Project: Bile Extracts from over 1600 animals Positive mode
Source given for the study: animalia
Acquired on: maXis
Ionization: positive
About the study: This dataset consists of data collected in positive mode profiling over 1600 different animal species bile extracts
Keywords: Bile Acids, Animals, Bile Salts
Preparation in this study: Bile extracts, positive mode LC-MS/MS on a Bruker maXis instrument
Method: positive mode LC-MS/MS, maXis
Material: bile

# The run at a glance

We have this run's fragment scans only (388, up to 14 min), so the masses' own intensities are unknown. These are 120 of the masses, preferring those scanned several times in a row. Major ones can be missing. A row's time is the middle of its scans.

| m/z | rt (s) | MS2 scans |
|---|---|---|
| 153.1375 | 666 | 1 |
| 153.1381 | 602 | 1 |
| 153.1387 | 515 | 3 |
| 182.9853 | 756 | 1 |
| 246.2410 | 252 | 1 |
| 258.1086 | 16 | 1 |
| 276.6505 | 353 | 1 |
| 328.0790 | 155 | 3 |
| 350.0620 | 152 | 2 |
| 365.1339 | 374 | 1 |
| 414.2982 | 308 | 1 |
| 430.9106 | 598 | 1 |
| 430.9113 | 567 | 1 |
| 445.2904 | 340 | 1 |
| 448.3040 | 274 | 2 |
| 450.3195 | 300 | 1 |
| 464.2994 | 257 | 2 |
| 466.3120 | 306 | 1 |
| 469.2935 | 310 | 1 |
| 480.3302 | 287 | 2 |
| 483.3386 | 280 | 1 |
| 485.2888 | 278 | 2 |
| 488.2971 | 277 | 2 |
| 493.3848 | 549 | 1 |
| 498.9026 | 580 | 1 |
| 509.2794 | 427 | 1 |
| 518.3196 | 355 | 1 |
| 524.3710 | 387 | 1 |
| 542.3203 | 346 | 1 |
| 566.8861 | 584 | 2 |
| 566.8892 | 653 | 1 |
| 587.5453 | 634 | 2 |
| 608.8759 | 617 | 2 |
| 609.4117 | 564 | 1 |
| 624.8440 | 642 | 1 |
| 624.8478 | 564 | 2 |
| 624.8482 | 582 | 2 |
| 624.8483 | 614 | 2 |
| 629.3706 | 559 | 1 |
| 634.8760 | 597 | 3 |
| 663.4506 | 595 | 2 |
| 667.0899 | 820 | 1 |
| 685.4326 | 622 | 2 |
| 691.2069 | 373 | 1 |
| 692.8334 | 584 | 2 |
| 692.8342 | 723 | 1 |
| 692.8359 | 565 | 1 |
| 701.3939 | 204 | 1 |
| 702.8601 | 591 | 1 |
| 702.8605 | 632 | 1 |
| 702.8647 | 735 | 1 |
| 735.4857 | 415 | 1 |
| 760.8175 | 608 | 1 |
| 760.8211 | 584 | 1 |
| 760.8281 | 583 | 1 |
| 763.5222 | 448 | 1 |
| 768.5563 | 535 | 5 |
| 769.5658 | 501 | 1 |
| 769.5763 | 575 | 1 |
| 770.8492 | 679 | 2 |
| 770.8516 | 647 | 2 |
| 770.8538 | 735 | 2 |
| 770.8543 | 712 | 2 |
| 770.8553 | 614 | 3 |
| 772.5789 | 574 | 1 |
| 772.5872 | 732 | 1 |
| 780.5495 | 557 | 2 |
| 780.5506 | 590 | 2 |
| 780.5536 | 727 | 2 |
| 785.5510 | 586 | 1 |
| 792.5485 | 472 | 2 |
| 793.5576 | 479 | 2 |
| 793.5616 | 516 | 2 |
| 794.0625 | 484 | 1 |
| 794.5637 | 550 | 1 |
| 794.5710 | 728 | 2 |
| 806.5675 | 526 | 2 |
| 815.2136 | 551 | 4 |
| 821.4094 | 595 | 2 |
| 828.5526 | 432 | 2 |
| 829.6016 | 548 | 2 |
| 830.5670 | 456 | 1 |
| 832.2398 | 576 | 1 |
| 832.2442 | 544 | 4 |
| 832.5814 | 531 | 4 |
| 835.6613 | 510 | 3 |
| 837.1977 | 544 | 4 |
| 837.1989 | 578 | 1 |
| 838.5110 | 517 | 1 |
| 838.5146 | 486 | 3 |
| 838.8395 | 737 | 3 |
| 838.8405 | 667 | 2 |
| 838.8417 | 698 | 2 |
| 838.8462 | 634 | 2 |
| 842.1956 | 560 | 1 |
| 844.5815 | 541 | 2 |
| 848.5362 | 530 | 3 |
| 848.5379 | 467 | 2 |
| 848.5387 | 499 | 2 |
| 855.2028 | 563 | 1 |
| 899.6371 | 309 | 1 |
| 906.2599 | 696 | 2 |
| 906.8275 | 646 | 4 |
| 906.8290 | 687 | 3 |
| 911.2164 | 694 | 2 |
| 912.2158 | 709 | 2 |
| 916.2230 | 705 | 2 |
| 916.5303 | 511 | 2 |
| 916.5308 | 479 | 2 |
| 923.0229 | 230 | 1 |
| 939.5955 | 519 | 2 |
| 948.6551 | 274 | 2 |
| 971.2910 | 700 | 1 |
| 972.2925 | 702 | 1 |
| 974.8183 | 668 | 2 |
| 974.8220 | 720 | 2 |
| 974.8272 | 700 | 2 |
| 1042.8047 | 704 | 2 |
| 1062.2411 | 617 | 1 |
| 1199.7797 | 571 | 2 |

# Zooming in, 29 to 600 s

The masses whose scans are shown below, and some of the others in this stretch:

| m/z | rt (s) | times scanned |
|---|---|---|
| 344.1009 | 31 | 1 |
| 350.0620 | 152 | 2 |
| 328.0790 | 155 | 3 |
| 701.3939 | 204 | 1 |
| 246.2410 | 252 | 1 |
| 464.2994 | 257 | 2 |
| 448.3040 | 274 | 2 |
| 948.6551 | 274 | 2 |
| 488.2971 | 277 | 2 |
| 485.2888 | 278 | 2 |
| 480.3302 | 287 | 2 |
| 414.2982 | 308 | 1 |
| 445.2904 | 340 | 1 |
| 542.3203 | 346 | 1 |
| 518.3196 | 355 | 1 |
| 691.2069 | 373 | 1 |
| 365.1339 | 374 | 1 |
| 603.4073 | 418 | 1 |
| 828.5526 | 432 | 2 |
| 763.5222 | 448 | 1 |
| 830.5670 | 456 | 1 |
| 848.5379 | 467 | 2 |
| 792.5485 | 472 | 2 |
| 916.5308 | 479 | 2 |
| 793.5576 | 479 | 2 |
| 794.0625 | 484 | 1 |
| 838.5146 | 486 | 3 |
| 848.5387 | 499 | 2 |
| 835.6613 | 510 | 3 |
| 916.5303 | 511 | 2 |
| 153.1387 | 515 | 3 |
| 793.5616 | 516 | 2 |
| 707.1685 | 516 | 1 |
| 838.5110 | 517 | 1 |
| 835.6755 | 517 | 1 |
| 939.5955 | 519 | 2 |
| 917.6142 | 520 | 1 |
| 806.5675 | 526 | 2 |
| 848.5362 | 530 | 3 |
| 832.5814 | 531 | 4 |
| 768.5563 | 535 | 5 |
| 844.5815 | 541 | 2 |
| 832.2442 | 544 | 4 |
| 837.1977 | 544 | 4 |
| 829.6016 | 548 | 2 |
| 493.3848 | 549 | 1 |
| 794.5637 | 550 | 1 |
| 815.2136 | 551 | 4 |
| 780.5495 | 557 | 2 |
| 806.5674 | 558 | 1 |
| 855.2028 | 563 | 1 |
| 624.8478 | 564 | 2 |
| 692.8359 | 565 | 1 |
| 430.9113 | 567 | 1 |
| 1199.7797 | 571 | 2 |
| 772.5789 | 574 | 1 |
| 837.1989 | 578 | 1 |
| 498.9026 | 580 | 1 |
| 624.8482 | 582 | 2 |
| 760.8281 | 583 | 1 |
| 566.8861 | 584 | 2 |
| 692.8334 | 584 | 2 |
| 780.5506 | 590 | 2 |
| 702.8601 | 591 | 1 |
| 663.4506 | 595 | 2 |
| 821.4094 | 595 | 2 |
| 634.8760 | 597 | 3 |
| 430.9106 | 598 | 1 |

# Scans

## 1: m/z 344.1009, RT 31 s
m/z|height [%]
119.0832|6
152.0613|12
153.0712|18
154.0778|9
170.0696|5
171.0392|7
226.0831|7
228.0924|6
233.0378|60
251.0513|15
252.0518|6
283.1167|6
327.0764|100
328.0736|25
Reads as metal adduct ion.

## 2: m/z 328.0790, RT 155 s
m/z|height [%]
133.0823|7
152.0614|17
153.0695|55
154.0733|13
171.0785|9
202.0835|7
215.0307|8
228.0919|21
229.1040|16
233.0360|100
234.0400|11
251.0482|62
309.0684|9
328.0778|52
Probably not a sample metabolite as such: calcium adduct ion, CaC13H20O7+.

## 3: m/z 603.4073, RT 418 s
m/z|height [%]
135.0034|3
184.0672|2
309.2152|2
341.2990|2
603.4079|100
Ion formula probably C36H57O7+. The selected precursor is its M+2 isotope peak.

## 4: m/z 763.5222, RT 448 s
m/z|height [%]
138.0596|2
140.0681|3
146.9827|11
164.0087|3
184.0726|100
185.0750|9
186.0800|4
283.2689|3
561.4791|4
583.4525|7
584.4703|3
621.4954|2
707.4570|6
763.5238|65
Ion formula probably C39H76N2O10P+.
Fragment ions: 146.9827: C4H4O4P+ | 184.0726: C5H15NO4P+ | 707.4570: C35H68N2O10P+ (loss of C4H8) | 763.5238: precursor

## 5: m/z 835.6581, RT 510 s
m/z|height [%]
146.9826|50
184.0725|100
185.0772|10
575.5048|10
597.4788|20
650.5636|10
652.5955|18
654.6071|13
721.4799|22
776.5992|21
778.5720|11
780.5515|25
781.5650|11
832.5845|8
Composition C47H93N2NaO6P+; not identified further. Class: Sphingolipids. A better scan would help confirm this.
Fragment ions: 776.5992: C44H84NNaO6P+ (loss of C3H9N)

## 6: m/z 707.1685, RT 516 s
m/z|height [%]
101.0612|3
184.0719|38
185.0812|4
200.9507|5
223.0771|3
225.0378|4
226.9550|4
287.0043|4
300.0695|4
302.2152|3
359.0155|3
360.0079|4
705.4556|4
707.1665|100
Reads as siloxane background ion. A better scan would help confirm this.

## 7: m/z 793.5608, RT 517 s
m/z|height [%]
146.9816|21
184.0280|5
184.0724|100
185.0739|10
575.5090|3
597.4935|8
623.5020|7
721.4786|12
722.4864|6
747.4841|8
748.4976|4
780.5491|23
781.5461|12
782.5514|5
Ion formula probably C45H79NO8P+.

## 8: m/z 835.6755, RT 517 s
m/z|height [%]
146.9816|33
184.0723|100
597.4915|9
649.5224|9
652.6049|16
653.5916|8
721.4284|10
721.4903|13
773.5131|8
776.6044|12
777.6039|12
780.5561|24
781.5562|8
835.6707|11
A weak lead: SM 44:4;O3, C49H93N2O7P, [M+H-H2O]+. A better scan would help confirm this.
Fragment ions: 184.0723: C5H15NO4P+ | 649.5224: C35H74N2O6P+ | 652.6049: C44H78NO2+

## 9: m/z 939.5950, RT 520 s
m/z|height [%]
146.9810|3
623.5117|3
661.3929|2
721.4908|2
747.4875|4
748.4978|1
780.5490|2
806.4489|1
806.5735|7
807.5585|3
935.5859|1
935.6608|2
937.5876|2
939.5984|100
Ion formula probably C49H89NaO13P+. A better scan would help confirm this.

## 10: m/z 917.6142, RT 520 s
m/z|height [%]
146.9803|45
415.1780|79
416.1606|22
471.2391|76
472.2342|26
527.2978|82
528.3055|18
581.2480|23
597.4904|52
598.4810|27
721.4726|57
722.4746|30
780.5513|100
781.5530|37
Tentatively CC(C)(C)c1cc(CCC(=O)OCC(CO)(COC(=O)CCc2cc(C(C)(C)C)c(O)c(C(C)(C)C)c2)COC(=O)CCc2cc(C(C)(C)C)c(O)c(C(C)(C)C)c2)cc(C(C)(C)C)c1O (C56H84O10, [M+H]+). A better scan would help confirm this.
Fragment ions: 415.1780: C23H27O7+ | 471.2391: C27H35O7+ | 527.2978: C31H43O7+ | 597.4904: C39H65O4+ | 721.4726: C44H65O8+
Candidates for C56H84O10 [M+H]+, with the chance of each: 68% CC(C)(C)c1cc(CCC(=O)OCC(CO)(COC(=O)CCc2cc(C(C)(C)C)c(O)c(C(C)(C)C)c2)COC(=O)CCc2cc(C(C)(C)C)c(O)c(C(C)(C)C)c2)cc(C(C)(C)C)c1O | 32% not listed

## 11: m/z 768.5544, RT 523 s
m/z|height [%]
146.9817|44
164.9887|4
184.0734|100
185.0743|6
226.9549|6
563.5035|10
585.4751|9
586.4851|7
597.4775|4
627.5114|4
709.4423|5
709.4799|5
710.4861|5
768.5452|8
Ion formula probably C43H79NO8P+. Class: Glycerophospholipids.
Fragment ions: 184.0734: C5H15NO4P+ | 563.5035: C36H67O4+ | 586.4851: C37H64NO4+ | 627.5114: C37H72O5P+ | 709.4799: C40H70O8P+ (loss of C3H9N) | 768.5452: precursor

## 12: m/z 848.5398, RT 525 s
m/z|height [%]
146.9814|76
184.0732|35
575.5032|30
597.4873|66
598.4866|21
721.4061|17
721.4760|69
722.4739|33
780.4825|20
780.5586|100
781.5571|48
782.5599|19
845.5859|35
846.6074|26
Ion formula probably C45H80NNaO10P+. Another ion of the same compound would help confirm this.
Fragment ions: 146.9814: C2H5NaO4P+ | 721.4061: C37H63NaO10P+

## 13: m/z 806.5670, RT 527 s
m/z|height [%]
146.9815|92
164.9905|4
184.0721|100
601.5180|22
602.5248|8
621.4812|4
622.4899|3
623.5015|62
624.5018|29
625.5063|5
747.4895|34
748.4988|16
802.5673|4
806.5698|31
Ion formula probably C44H82NNaO8P+. Class: Glycerophospholipids.
Fragment ions: 146.9815: C2H5NaO4P+ | 747.4895: C41H73NaO8P+ (loss of C3H9N) | 806.5698: precursor

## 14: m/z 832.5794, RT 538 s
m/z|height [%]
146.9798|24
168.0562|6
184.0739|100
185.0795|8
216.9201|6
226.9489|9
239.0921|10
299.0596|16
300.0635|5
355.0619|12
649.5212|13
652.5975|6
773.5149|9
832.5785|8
Likely formula C48H82NO8P ([M+H]+, ion C48H83NO8P+). Class: Glycerophospholipids.
Fragment ions: 239.0921: C12H15O5+ | 773.5149: C45H74O8P+ (loss of C3H9N) | 832.5785: precursor

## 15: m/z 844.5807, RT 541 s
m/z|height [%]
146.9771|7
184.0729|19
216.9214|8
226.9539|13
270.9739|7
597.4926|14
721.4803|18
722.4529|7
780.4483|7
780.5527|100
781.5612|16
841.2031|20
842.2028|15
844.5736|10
Ion formula probably C47H84NNaO8P+.

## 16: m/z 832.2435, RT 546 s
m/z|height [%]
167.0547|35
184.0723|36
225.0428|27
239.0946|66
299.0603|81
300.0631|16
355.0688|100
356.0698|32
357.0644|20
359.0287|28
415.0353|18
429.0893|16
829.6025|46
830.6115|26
Reads as siloxane background ion.

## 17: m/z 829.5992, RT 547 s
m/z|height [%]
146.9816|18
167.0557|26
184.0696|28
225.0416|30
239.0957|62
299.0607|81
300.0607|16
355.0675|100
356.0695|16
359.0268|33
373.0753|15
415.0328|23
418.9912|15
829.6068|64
Reads as siloxane background ion.

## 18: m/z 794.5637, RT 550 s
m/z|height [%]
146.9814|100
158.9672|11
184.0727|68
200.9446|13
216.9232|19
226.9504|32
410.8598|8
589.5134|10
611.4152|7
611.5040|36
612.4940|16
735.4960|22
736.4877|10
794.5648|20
Likely formula C43H82NO8P ([M+Na]+, ion C43H82NNaO8P+). Class: Glycerophospholipids.
Fragment ions: 146.9814: C2H5NaO4P+ | 735.4960: C40H73NaO8P+ (loss of C3H9N) | 736.4877: C39H72NNaO8P+ (loss of C4H10) | 794.5648: precursor

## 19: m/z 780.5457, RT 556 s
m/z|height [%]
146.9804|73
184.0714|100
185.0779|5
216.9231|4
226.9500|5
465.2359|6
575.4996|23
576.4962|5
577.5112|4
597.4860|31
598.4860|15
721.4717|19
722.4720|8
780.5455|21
Ion formula probably C42H80NNaO8P+. Class: Glycerophospholipids.
Fragment ions: 146.9804: C2H5NaO4P+ | 185.0779: C7H14NaO4+ | 465.2359: C23H39NaO6P+ | 721.4717: C39H71NaO8P+ (loss of C3H9N) | 722.4720: C38H70NNaO8P+ (loss of C4H10) | 780.5455: precursor

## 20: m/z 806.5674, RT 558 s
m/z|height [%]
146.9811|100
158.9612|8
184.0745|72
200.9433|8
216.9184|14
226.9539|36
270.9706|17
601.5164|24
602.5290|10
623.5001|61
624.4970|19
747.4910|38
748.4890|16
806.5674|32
Composition C46H81NO8P+; not identified further. Class: Glycerophospholipids. A better scan would help confirm this.
Fragment ions: 601.5164: C39H69O4+ | 747.4910: C43H72O8P+ (loss of C3H9N) | 748.4890: C42H71NO8P+ (loss of C4H10) | 806.5674: precursor

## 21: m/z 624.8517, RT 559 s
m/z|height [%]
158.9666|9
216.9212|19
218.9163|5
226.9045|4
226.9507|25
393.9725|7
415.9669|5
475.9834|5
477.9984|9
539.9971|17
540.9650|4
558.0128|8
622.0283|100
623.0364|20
Reads as inorganic or metal-containing ion. A better scan would help confirm this.

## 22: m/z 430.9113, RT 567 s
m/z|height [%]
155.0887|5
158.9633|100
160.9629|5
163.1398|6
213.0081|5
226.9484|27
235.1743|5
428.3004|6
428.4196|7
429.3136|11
Reads as salt cluster ion.

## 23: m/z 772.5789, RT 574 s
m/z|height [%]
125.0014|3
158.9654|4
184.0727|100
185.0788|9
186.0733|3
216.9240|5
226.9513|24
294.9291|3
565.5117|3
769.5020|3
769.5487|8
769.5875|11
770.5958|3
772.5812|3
Composition C43H83NO8P+; not identified further. Class: Glycerophospholipids.
Fragment ions: 184.0727: C5H15NO4P+ | 772.5812: precursor

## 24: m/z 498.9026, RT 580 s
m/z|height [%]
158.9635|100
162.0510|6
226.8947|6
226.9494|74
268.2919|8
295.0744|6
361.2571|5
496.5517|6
Reads as salt cluster ion.

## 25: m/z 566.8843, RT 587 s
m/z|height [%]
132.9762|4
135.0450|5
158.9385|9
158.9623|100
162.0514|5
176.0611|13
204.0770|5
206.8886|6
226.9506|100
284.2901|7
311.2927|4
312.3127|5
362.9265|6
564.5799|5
Reads as salt cluster ion.

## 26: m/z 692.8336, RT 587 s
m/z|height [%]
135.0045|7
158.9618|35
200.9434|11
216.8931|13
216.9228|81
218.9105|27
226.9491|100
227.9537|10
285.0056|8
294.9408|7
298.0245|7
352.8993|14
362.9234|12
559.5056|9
Reads as inorganic or metal-containing ion.

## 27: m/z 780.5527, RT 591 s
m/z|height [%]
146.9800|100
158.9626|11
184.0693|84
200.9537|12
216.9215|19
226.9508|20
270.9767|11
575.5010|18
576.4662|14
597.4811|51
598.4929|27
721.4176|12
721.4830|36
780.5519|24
Ion formula probably C44H79NO8P+.

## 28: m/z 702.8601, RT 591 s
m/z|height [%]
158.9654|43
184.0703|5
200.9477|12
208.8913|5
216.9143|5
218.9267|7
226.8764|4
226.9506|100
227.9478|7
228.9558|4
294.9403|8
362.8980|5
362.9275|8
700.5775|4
Reads as salt cluster ion.

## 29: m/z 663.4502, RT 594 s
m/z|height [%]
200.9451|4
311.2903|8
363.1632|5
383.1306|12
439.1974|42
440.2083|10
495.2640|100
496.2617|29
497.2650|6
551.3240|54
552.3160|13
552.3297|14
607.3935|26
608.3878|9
Likely Tris(2,4-di-tert-butylphenyl)phosphate, CC(C)(C)c1ccc(OP(=O)(Oc2ccc(C(C)(C)C)cc2C(C)(C)C)Oc2ccc(C(C)(C)C)cc2C(C)(C)C)c(C(C)(C)C)c1 (C42H63O4P, [M+H]+).
Fragment ions: 495.2640: C30H40O4P+ | 551.3240: C34H48O4P+ | 607.3935: C38H56O4P+ (loss of C4H8)
Candidates for C42H63O4P [M+H]+, with the chance of each: 82% Tris(2,4-di-tert-butylphenyl)phosphate, CC(C)(C)c1ccc(OP(=O)(Oc2ccc(C(C)(C)C)cc2C(C)(C)C)Oc2ccc(C(C)(C)C)cc2C(C)(C)C)c(C(C)(C)C)c1 | 18% not listed

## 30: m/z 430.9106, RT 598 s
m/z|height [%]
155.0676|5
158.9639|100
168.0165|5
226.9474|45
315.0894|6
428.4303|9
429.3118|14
Reads as salt cluster ion.

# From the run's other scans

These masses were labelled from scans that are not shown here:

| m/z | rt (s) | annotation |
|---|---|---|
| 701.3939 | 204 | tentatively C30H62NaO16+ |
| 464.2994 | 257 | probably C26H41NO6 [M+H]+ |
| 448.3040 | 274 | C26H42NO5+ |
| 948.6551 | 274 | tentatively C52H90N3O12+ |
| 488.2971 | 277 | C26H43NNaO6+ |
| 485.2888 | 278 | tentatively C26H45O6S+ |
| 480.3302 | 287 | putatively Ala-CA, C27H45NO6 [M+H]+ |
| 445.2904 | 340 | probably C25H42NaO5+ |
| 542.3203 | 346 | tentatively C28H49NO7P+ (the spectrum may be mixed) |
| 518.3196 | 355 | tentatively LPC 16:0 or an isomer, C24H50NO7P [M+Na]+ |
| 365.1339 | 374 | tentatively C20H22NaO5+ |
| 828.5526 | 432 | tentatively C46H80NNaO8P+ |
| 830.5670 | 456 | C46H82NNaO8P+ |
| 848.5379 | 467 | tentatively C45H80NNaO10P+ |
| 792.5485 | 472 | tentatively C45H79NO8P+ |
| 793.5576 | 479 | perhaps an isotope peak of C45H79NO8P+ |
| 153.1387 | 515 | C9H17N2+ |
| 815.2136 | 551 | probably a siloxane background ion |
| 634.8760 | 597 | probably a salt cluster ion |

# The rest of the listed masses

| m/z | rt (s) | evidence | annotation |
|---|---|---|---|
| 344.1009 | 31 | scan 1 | probably a metal adduct ion |
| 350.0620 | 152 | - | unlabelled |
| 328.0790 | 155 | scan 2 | probably a calcium adduct ion |
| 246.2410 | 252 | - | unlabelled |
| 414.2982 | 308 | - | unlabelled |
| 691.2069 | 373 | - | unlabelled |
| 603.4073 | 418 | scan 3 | perhaps an isotope peak of C36H57O7+ |
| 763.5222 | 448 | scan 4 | tentatively C39H76N2O10P+ |
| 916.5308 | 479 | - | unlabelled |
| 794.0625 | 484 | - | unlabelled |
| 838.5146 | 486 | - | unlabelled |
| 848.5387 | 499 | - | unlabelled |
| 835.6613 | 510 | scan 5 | probably C47H93N2NaO6P+ |
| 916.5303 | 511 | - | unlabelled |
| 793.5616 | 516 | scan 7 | perhaps an isotope peak of C45H79NO8P+ |
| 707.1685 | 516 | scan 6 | probably a siloxane background ion |
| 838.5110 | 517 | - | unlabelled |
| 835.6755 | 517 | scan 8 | tentatively SM 44:4;O3, C49H93N2O7P [M+H-H2O]+ |
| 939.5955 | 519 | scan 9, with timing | tentatively C49H89NaO13P+, though it may just be [M+Na]+ of the molecule that gives 917.6142 (C56H84O10), usually a lab contaminant |
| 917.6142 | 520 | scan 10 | tentatively CC(C)(C)c1cc(CCC(=O)OCC(CO)(COC(=O)CCc2cc(C(C)(C)C)c(O)c(C(C)(C)C)c2)COC(=O)CCc2cc(C(C)(C)C)c(O)c(C(C)(C)C)c2)cc(C(C)(C)C)c1O, C56H84O10 [M+H]+, usually a lab contaminant |
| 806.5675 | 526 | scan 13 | tentatively C44H82NNaO8P+ |
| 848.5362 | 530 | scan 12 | tentatively C45H80NNaO10P+ |
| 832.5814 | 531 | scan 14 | probably C48H82NO8P [M+H]+ |
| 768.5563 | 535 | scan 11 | tentatively C43H79NO8P+ |
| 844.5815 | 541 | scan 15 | tentatively C47H84NNaO8P+ |
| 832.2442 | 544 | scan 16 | probably a siloxane background ion |
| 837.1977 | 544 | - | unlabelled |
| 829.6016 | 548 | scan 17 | probably a siloxane background ion |
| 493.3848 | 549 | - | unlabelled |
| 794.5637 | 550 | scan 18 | probably C43H82NO8P [M+Na]+ |
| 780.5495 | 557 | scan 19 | tentatively C42H80NNaO8P+ |
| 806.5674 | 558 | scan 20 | probably C46H81NO8P+ |
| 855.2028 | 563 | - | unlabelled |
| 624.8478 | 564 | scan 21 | probably an inorganic or metal-containing ion |
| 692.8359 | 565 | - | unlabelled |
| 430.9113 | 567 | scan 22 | probably a salt cluster ion |
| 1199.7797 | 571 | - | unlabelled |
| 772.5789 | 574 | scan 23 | C43H83NO8P+ |
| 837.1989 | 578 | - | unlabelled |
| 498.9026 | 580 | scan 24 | probably a salt cluster ion |
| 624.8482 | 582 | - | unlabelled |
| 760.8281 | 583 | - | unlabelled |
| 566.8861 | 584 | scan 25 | probably a salt cluster ion |
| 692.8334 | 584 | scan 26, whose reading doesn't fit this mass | unlabelled |
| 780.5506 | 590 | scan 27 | tentatively C44H79NO8P+ |
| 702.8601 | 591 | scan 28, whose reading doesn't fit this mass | unlabelled |
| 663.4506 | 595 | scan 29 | likely Tris(2,4-di-tert-butylphenyl)phosphate, C42H63O4P [M+H]+, usually a lab contaminant |
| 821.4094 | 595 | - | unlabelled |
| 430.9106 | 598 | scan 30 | probably a salt cluster ion |